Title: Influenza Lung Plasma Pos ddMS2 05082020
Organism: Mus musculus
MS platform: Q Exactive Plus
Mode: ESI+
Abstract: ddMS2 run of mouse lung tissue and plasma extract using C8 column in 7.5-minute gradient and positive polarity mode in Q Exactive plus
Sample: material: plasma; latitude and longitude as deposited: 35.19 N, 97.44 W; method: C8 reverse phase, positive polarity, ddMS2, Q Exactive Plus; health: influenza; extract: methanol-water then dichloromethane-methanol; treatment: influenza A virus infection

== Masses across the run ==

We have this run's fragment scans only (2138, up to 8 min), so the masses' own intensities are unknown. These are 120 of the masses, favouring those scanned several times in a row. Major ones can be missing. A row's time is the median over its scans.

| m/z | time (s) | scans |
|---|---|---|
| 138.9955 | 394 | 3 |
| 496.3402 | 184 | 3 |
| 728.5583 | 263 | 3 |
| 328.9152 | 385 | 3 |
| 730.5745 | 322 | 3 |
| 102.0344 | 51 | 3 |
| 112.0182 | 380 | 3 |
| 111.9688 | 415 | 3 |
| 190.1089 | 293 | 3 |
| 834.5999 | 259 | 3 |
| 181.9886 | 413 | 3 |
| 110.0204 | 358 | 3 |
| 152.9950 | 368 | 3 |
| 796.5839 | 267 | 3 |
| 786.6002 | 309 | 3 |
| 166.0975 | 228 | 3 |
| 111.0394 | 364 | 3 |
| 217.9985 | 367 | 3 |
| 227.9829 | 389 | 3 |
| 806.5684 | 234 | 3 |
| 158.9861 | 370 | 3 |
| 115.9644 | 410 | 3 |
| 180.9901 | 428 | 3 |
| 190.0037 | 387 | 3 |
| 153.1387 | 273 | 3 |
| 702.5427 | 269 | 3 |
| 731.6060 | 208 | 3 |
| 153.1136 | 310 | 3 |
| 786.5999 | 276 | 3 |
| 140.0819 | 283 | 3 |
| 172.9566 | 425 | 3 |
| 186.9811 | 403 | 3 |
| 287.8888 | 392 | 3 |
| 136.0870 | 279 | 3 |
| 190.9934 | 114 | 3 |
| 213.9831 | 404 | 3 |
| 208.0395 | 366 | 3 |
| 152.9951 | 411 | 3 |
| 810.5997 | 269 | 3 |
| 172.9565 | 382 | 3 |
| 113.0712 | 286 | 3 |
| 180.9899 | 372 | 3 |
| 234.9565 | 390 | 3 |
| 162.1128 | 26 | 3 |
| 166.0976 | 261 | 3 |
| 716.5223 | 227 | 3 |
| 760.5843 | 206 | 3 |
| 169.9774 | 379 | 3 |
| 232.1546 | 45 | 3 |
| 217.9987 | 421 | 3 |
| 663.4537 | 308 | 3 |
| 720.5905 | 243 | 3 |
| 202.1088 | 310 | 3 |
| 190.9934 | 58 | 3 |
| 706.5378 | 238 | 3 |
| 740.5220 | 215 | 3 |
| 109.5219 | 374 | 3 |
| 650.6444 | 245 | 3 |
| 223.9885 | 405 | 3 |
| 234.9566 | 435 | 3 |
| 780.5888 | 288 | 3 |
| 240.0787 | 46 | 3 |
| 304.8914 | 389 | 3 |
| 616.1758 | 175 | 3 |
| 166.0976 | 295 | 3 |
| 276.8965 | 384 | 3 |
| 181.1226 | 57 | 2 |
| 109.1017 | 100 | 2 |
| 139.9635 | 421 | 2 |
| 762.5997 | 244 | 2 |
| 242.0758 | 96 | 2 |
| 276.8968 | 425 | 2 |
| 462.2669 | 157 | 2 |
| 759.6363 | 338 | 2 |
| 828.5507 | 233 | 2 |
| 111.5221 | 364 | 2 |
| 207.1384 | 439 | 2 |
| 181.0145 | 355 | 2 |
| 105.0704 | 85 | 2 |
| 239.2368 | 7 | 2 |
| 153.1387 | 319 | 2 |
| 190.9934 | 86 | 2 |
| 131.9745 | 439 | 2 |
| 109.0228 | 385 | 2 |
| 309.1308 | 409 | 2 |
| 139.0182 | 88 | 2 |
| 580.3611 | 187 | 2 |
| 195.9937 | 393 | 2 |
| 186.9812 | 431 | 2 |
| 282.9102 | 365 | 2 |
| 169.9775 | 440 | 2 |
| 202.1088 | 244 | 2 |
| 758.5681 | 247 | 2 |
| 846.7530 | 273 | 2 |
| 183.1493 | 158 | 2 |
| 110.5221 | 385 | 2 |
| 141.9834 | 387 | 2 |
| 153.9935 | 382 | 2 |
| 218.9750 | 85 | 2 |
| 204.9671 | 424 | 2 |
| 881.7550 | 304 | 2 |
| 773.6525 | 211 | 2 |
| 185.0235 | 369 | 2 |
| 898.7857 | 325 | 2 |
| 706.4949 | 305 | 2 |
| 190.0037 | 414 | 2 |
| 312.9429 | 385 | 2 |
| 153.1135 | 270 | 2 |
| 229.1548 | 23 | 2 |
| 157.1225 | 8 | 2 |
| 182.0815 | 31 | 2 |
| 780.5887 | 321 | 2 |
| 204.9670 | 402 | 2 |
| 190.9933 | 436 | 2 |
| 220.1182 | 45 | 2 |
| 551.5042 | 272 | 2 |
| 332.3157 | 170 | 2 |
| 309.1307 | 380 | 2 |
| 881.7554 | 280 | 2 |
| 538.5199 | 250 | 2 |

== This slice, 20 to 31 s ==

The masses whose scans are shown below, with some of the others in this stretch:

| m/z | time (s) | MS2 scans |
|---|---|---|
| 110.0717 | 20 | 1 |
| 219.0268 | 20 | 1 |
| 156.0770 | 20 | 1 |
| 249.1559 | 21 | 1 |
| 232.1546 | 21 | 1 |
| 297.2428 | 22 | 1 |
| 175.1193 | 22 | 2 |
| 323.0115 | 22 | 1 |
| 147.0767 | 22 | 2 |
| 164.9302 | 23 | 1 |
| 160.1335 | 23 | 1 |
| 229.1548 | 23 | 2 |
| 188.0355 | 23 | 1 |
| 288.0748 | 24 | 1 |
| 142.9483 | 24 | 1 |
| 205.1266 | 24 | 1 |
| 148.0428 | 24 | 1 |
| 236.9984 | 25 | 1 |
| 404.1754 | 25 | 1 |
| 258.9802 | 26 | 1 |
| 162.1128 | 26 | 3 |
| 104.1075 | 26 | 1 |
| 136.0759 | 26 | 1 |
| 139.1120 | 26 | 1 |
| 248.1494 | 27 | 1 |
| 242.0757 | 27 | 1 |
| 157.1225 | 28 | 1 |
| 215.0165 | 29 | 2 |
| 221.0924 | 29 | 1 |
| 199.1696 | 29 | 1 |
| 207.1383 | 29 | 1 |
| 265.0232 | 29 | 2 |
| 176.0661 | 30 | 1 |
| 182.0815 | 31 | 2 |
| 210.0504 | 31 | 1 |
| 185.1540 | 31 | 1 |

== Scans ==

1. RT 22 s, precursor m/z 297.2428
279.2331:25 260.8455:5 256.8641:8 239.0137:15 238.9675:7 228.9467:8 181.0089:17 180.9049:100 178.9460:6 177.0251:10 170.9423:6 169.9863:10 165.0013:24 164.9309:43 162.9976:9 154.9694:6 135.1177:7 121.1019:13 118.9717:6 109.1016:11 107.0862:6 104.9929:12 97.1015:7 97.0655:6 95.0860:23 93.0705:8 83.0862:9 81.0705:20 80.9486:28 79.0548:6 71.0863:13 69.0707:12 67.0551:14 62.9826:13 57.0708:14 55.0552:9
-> Ion formula C18H33O3+; adduct and structure open. Some main peaks are unassigned, so the spectrum may be mixed.

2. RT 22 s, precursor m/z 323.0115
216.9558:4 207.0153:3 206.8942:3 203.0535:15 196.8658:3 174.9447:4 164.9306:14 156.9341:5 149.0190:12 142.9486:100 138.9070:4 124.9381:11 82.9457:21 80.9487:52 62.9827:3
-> Reads as inorganic or metal-containing ion. Confidence 0.80.

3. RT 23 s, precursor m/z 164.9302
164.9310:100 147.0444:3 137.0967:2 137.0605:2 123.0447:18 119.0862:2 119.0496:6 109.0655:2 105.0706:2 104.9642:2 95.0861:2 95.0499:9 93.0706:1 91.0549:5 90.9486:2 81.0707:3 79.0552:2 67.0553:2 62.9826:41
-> No confident formula. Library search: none.

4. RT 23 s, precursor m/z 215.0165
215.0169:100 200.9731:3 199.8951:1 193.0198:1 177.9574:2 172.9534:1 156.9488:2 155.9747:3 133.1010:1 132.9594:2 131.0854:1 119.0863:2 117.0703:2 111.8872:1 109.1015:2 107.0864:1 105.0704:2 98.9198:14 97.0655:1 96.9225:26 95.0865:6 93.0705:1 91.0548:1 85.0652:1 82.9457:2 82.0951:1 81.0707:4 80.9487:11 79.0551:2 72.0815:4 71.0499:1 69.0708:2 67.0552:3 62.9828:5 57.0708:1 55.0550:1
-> Tentative composition C6H8NaO7+. This scan alone may not settle the call.

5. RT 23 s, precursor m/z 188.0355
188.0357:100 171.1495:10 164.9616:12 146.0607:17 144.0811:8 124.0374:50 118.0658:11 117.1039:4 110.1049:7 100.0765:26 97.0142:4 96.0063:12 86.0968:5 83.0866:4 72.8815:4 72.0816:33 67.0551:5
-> [M+Na]+ of C5H11NO3S, probably Methionine sulfoxide, C[S+]([O-])CCC(N)C(=O)O. Confidence 0.86.
Fragment ions: 67.0551 C5H7+ | 72.0816 C4H10N+ | 96.0063 C2H3NNaO2+ (loss of C3H8OS) | 100.0765 C5H10NO+ (loss of HNaO2S) | 124.0374 C4H7NNaO2+ (loss of CH4OS) | 188.0357 C5H11NNaO3S+ precursor
Structure candidates for C5H11NO3S [M+Na]+, most likely first: 0.86 Methionine sulfoxide, C[S+]([O-])CCC(N)C(=O)O | 0.14 other

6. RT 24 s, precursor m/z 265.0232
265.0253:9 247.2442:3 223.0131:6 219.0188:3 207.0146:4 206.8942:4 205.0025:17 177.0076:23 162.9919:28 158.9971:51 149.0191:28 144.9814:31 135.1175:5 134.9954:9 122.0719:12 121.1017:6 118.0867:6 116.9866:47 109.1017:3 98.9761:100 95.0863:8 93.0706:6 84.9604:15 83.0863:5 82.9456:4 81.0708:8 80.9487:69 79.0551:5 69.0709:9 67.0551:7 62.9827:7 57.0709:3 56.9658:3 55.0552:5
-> Neutral losses: C2H4O2 to 205.0025, C6H12O6 to 84.9604. No confident formula. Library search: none.

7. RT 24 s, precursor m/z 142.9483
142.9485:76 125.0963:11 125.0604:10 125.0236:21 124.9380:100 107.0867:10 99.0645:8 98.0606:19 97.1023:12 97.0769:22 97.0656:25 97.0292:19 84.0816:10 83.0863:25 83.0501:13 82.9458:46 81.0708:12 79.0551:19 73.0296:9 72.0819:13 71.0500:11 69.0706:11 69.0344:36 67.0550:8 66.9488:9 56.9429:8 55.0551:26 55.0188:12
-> Neutral losses: H2O to 124.9380. No confident formula. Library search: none.

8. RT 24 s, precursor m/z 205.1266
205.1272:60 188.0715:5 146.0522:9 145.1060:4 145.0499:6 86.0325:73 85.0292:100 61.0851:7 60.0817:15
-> Ion formula C9H18NO4+; adduct and structure open. Confidence 0.98. Likely class: Carboxylic acids and derivatives. The selected precursor is its M+1 isotope peak.

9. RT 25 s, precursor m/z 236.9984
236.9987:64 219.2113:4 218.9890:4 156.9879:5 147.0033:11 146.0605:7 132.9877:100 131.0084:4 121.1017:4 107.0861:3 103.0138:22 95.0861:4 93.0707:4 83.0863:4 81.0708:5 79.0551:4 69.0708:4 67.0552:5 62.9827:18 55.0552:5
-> Formula candidates: C8H10ClO4S+ 0.12. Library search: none.

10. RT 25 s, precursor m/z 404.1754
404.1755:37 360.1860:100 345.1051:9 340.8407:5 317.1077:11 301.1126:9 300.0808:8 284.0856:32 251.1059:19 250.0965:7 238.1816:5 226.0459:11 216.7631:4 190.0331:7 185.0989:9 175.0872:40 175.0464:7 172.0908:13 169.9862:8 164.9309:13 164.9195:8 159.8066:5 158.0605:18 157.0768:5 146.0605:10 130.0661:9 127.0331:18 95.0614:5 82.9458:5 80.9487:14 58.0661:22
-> By mass alone: 157.0768 C10H9N2+, 130.0661 C9H8N+, 95.0614 C5H7N2+, 58.0661 C3H8N+. No confident formula. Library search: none.

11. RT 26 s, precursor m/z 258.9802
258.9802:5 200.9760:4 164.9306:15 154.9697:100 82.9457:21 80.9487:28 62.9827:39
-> Reads as inorganic or metal-containing ion. Confidence 0.80.

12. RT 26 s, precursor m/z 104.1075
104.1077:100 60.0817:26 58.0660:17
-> [M]+ of C5H14NO; a weak lead is Choline, C[N+](C)(C)CCO or something close to it. Confidence 0.62. Likely class: Organonitrogen compounds.
Fragment ions: 58.0660 C3H8N+ (loss of C2H6O) | 60.0817 C3H10N+ (loss of C2H4O) | 104.1077 C5H14NO+ precursor
Structure candidates for C5H14NO [M]+, most likely first: 0.47 Choline, C[N+](C)(C)CCO | 0.53 other

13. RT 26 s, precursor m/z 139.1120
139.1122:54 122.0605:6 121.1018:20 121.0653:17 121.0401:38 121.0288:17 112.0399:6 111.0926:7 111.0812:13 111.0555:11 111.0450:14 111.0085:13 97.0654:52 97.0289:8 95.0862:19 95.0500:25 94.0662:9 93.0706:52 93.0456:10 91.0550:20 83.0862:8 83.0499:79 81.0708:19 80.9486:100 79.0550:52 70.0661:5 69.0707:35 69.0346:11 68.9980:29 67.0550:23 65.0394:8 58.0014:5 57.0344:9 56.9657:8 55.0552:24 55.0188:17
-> Ion formula C9H15O+; adduct and structure open. Confidence 1.00.
Fragment ions: 55.0188 C3H3O+ (loss of C6H12) | 55.0552 C4H7+ (loss of C5H8O) | 57.0344 C3H5O+ (loss of C6H10) | 65.0394 C5H5+ (loss of C4H10O) | 67.0550 C5H7+ (loss of C4H8O) | 69.0346 C4H5O+ (loss of C5H10) | 69.0707 C5H9+ (loss of C4H6O) | 79.0550 C6H7+ (loss of C3H8O) | 81.0708 C6H9+ (loss of C3H6O) | 83.0499 C5H7O+ (loss of C4H8) | 83.0862 C6H11+ (loss of C3H4O) | 91.0550 C7H7+ | 93.0706 C7H9+ (loss of C2H6O) | 95.0500 C6H7O+ (loss of C3H8) | 95.0862 C7H11+ (loss of C2H4O) | 97.0654 C6H9O+ (loss of C3H6) | 111.0812 C7H11O+ (loss of C2H4) | 121.1018 C9H13+ (loss of H2O) | 139.1122 C9H15O+ precursor
Structure candidates for C9H14O [M+H]+, most likely first: 0.25 2,4-Nonadienal, CCCCC=CC=CC=O | 0.75 other

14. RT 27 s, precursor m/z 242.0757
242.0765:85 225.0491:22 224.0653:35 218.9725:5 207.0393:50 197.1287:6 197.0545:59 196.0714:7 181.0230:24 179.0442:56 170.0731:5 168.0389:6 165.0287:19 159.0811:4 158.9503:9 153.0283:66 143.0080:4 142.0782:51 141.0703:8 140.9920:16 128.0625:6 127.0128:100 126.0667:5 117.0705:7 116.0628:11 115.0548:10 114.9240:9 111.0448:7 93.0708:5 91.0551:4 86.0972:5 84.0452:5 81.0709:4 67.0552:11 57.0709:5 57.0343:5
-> Neutral losses: H2O to 224.0653, H2O + NH3 to 207.0393, CH3NO to 197.0545. By mass alone: 141.0703 C11H9+, 115.0548 C9H7+. No confident formula. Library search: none.

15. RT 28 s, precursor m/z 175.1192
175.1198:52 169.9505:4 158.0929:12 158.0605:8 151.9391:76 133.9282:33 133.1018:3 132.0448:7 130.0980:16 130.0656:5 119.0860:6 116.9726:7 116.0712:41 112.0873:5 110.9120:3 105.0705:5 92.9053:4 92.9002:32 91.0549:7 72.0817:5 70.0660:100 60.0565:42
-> [M+H]+ of C6H14N4O2, probably Arginine, NC(N)=NCCCC(N)C(=O)O. Confidence 0.87. Likely class: Carboxylic acids and derivatives.
Fragment ions: 70.0660 C4H8N+ | 72.0817 C4H10N+ | 112.0873 C5H10N3+ (loss of CH5NO2) | 116.0712 C5H10NO2+ (loss of CH5N3) | 130.0980 C5H12N3O+ (loss of CH3NO) | 158.0929 C6H12N3O2+ (loss of NH3) | 175.1198 C6H15N4O2+ precursor
Structure candidates for C6H14N4O2 [M+H]+, most likely first: 0.87 Arginine, NC(N)=NCCCC(N)C(=O)O | 0.13 other

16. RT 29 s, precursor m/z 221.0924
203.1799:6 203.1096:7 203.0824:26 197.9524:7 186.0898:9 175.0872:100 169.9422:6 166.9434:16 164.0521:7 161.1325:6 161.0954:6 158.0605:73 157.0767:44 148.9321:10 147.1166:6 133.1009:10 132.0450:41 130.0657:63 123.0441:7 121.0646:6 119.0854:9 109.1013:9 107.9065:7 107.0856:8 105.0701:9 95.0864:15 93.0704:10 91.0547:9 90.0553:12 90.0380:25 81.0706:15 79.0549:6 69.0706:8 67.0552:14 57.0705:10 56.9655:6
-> Ion formula C11H13N2O3+; adduct and structure open. This scan alone may not settle the call. Confidence 0.96.
Fragment ions: 57.0705 C4H9+ | 67.0552 C5H7+ | 69.0706 C5H9+ | 79.0549 C6H7+ | 81.0706 C6H9+ | 90.0553 C3H8NO2+ | 91.0547 C7H7+ | 93.0704 C7H9+ | 95.0864 C7H11+ | 105.0701 C8H9+ | 107.0856 C8H11+ | 109.1013 C8H13+ | 119.0854 C9H11+ | 121.0646 C8H9O+ | 123.0441 C7H7O2+ (loss of C4H6N2O) | 130.0657 C9H8N+ (loss of C2H5NO3) | 132.0450 C8H6NO+ (loss of C3H7NO2) | 157.0767 C10H9N2+ (loss of CH2O2 + H2O) | 158.0605 C10H8NO+ (loss of CH5NO2) | 175.0872 C10H11N2O+ (loss of CH2O2) | 203.0824 C11H11N2O2+ (loss of H2O)

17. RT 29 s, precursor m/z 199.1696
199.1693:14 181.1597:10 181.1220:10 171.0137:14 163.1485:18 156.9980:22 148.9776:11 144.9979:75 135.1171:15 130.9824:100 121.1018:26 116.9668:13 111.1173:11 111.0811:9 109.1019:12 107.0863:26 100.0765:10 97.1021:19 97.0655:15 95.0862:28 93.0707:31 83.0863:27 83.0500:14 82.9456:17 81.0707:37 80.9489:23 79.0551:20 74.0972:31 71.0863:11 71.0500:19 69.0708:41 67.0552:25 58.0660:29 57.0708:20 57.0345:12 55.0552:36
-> C12H23O2+; most likely C12H22O2 as [M+H]+. No structure assigned. Confidence 0.77.
Fragment ions: 55.0552 C4H7+ | 57.0345 C3H5O+ | 57.0708 C4H9+ | 67.0552 C5H7+ | 69.0708 C5H9+ | 71.0500 C4H7O+ | 71.0863 C5H11+ | 79.0551 C6H7+ | 81.0707 C6H9+ | 83.0500 C5H7O+ | 83.0863 C6H11+ | 93.0707 C7H9+ | 95.0862 C7H11+ | 97.0655 C6H9O+ | 97.1021 C7H13+ | 107.0863 C8H11+ | 109.1019 C8H13+ (loss of C4H10O2) | 111.0811 C7H11O+ (loss of C5H12O) | 111.1173 C8H15+ (loss of C4H8O2) | 121.1018 C9H13+ | 135.1171 C10H15+ | 163.1485 C12H19+ (loss of 2 H2O) | 181.1597 C12H21O+ (loss of H2O) | 199.1693 C12H23O2+ precursor

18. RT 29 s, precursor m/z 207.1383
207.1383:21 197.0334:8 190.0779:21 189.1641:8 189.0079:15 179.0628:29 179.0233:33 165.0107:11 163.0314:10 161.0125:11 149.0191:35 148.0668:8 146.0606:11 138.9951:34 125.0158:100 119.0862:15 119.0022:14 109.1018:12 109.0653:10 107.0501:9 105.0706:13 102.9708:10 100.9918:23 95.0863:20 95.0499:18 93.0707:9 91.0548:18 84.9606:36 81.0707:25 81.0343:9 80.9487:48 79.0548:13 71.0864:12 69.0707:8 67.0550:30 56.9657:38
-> Tentative composition C13H19O2+. The call may need more than this one scan. Some main peaks are unassigned, so the spectrum may be mixed.

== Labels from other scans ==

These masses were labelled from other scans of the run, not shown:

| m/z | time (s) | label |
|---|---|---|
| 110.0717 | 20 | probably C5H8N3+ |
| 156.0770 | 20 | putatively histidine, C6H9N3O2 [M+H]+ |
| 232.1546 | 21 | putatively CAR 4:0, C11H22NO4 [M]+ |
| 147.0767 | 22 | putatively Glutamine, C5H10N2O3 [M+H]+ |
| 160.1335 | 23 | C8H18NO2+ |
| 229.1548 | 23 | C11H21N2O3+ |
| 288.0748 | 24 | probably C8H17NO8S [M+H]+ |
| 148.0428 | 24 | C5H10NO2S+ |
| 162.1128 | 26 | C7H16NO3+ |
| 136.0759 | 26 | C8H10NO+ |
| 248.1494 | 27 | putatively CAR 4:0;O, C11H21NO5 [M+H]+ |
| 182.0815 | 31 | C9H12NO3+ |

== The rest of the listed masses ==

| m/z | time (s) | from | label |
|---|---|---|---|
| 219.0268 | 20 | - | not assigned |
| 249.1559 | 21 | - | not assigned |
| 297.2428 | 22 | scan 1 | probably C18H33O3+ (the spectrum may be mixed) |
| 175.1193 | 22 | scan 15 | likely Arginine, C6H14N4O2 [M+H]+ |
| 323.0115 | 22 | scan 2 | probably an inorganic or metal-containing ion |
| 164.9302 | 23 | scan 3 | not assigned |
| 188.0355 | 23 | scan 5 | likely Methionine sulfoxide, C5H11NO3S [M+Na]+ |
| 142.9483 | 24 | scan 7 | not assigned |
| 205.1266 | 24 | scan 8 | perhaps an isotope peak of C9H18NO4+ |
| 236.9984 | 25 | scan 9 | not assigned |
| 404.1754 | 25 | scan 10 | not assigned |
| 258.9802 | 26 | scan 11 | probably an inorganic or metal-containing ion |
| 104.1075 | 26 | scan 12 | tentatively Choline or an isomer, C5H14NO [M]+ |
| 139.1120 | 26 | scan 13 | C9H15O+ |
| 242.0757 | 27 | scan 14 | not assigned |
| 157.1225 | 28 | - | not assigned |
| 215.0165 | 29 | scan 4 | tentatively C6H8NaO7+ |
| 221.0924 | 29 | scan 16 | probably C11H13N2O3+ |
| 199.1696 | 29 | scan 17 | probably C12H22O2 [M+H]+ |
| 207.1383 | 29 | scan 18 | tentatively C13H19O2+ (the spectrum may be mixed) |
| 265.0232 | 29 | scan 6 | not assigned |
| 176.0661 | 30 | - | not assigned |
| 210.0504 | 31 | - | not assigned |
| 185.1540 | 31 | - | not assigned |